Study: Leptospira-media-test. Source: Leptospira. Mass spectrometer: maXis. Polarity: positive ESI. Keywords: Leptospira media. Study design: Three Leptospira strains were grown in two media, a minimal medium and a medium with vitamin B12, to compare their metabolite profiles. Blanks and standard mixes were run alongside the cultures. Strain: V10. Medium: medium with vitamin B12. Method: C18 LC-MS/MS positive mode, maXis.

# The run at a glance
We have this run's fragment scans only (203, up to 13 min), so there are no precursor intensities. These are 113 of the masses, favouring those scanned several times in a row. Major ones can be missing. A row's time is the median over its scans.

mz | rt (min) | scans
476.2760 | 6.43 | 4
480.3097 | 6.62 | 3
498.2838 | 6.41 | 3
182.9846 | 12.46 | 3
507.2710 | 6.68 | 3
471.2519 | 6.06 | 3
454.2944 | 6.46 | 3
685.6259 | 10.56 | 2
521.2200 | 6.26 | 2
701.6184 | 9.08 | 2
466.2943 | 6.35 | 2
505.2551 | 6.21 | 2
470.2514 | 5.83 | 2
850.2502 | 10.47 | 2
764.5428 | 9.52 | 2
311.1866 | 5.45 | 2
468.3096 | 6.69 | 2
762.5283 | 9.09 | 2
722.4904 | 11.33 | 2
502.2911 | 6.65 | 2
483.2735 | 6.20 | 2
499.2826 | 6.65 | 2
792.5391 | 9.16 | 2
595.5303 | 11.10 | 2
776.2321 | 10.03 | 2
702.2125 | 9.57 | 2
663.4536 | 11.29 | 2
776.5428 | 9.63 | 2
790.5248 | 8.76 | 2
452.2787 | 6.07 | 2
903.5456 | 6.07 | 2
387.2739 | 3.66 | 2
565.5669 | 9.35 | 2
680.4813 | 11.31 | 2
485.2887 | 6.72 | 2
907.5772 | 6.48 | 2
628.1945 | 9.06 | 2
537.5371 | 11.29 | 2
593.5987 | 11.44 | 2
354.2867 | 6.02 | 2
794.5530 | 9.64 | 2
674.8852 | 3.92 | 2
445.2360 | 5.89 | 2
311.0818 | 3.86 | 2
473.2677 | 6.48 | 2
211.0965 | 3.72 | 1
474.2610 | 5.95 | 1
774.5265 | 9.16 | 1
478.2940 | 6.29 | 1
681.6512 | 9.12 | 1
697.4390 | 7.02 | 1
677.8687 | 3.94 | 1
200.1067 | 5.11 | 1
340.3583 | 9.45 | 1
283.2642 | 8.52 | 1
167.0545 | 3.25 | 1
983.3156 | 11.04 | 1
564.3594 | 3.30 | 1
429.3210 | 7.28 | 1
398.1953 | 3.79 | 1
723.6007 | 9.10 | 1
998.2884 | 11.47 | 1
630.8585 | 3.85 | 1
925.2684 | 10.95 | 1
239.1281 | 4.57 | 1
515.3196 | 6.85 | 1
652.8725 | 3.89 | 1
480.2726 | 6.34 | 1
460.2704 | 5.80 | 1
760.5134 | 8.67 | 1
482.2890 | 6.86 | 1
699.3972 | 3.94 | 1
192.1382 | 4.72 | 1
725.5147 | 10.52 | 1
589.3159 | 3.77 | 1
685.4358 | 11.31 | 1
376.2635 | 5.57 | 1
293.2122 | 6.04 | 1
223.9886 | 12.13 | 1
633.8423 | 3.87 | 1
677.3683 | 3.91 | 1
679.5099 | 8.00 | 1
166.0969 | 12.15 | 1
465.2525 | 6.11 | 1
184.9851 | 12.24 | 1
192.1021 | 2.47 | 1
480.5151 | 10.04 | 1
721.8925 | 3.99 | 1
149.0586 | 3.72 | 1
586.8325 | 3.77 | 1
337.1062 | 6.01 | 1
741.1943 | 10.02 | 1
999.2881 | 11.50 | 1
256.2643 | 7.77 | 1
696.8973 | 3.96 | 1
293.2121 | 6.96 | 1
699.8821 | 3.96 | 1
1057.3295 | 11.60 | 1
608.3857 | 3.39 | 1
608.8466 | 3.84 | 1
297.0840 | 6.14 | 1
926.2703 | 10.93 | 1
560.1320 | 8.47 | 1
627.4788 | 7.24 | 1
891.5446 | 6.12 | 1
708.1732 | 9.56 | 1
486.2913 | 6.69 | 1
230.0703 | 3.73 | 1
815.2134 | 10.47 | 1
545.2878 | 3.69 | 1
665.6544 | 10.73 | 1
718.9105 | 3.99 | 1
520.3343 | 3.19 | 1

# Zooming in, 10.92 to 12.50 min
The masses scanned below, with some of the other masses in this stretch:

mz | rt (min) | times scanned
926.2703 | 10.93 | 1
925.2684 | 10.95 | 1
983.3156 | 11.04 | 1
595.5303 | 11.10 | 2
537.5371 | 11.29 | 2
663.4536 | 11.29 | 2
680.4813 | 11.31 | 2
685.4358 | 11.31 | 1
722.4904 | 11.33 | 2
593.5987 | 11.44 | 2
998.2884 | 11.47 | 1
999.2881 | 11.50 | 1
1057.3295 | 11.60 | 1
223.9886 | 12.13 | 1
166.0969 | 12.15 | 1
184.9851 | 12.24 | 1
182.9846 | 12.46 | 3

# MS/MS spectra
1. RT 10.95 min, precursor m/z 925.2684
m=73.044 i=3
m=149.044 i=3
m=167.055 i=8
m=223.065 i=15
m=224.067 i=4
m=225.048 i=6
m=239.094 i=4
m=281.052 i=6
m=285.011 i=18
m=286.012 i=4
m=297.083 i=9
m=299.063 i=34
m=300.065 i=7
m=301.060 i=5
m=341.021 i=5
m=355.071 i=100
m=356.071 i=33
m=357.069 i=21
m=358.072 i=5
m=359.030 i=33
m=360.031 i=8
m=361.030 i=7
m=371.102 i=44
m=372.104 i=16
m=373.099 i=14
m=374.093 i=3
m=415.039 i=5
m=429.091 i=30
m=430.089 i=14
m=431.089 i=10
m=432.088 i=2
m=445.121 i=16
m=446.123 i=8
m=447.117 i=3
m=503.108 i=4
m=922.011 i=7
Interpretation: Reads as siloxane background ion.

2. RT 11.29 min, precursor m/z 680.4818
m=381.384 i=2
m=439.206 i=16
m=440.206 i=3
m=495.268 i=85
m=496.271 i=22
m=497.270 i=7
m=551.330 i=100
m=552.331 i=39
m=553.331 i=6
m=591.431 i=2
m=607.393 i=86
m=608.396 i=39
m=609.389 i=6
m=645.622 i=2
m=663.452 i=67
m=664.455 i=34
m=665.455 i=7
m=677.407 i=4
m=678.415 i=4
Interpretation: Best ion formula, uncertain: C42H67NO4P+.

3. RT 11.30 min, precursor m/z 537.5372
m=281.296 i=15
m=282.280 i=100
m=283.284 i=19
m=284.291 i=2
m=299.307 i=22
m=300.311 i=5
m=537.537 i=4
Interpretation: Ion formula C34H69N2O2+; adduct and structure open. This scan alone may not settle the call.

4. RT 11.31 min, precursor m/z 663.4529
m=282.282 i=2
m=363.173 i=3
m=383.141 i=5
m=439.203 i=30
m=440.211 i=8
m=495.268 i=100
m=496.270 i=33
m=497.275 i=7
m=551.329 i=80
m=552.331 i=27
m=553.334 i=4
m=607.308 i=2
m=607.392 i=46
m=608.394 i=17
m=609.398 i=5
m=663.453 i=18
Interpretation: Putatively Tris(2,4-di-tert-butylphenyl)phosphate (C42H63O4P, [M+H]+): CC(C)(C)c1ccc(OP(=O)(Oc2ccc(C(C)(C)C)cc2C(C)(C)C)Oc2ccc(C(C)(C)C)cc2C(C)(C)C)c(C(C)(C)C)c1 No standard was run, so an isomer is possible.
Peaks: 663.453 C42H64O4P+ precursor | 607.392 C38H56O4P+ (C4H8 lost) | 551.329 C34H48O4P+ | 439.203 C26H32O4P+ | 383.141 C22H24O4P+

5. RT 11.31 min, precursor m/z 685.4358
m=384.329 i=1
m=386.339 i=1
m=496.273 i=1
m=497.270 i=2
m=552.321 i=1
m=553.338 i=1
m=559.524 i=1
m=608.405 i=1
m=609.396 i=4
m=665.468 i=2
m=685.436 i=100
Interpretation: Comes out with scan 4, and together they fit one molecule, C42H63O4P, as [M+H]+ there and [M+Na]+ here. That would make the ion C42H63NaO4P+.

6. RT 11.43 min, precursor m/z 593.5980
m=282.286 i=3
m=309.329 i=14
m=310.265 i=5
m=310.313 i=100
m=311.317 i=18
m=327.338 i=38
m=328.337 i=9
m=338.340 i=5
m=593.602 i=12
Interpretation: Best ion formula, uncertain: C38H77N2O2+. This spectrum alone may not be enough to confirm it.

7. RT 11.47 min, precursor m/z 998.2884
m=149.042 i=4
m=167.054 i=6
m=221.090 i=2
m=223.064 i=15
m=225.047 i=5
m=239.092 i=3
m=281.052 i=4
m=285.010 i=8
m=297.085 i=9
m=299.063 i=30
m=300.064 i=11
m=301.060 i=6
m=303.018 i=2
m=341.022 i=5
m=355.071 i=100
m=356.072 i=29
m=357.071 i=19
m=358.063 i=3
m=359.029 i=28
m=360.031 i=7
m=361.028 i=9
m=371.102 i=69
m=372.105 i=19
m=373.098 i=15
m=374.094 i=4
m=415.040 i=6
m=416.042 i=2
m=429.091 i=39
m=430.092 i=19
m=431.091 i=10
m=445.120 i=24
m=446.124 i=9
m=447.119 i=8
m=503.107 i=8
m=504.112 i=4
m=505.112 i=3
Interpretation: Reads as siloxane background ion.

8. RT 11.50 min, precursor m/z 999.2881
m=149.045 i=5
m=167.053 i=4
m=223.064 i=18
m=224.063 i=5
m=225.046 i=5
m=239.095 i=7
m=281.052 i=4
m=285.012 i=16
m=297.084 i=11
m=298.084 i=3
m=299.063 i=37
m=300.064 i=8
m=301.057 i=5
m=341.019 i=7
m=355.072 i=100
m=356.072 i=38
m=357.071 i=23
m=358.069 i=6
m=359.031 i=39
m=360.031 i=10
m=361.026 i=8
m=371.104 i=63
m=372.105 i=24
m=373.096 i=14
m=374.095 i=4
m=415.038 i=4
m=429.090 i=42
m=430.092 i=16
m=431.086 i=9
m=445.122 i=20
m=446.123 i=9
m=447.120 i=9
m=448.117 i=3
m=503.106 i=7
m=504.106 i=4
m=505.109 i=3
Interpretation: Reads as siloxane background ion.

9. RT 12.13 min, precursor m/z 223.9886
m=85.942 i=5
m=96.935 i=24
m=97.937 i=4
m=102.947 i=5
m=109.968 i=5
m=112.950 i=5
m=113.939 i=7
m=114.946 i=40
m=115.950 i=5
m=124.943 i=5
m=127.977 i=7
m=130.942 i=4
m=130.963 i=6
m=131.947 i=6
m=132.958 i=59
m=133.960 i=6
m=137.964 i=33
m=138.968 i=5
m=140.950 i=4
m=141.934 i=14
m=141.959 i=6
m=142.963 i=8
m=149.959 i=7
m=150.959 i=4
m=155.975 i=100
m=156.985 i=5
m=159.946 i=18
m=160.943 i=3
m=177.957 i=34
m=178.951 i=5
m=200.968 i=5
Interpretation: Reads as inorganic or metal-containing ion.

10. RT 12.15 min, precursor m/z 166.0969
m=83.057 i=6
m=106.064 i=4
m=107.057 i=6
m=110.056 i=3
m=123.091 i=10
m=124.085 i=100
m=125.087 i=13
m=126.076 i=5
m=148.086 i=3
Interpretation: Best ion formula, uncertain: C8H12N3O+. This scan alone may not settle the call. Some main peaks are unassigned, so the spectrum may be mixed.

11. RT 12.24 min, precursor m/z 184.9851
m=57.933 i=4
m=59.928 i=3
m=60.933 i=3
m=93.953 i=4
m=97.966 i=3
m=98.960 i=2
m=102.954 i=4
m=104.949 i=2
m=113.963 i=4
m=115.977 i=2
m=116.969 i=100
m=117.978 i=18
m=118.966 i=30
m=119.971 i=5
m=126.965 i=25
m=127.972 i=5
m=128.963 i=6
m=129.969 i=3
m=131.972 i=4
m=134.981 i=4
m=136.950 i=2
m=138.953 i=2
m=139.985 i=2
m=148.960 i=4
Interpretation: Reads as inorganic or metal-containing ion.

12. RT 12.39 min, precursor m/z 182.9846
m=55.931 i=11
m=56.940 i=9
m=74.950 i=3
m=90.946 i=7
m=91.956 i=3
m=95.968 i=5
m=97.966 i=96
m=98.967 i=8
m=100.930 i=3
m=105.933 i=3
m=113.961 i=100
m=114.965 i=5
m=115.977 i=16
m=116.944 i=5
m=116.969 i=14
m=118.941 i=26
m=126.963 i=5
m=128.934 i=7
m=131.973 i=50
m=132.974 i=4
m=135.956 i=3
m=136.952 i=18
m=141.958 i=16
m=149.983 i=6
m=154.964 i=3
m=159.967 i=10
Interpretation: Reads as inorganic or metal-containing ion.

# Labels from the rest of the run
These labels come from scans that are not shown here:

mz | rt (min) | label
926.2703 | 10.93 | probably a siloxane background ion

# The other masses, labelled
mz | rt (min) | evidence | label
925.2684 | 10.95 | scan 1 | probably a siloxane background ion
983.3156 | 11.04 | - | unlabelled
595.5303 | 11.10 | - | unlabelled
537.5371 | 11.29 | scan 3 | probably C34H69N2O2+
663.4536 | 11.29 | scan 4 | putatively Tris(2,4-di-tert-butylphenyl)phosphate, C42H63O4P [M+H]+, usually a lab contaminant
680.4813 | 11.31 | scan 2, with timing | probably [M+NH4]+ of the molecule that gives 663.4536 (putatively Tris(2,4-di-tert-butylphenyl)phosphate), usually a lab contaminant
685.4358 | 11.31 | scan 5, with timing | probably [M+Na]+ of the molecule that gives 663.4536 (putatively Tris(2,4-di-tert-butylphenyl)phosphate), usually a lab contaminant
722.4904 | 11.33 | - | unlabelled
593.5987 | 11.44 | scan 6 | tentatively C38H77N2O2+
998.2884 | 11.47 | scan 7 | probably a siloxane background ion
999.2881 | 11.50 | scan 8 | probably a siloxane background ion
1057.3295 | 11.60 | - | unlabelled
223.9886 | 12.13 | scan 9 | probably an inorganic or metal-containing ion
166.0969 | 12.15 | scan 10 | tentatively C8H12N3O+ (the spectrum may be mixed)
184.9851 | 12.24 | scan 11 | probably an inorganic or metal-containing ion
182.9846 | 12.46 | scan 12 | probably an inorganic or metal-containing ion

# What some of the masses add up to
- At 11.29 min, 3 masses probably come from one molecule, putatively Tris(2,4-di-tert-butylphenyl)phosphate (C42H63O4P), usually a lab contaminant: 663.4536 [M+H]+, 685.4358 [M+Na]+ and 680.4813 [M+NH4]+.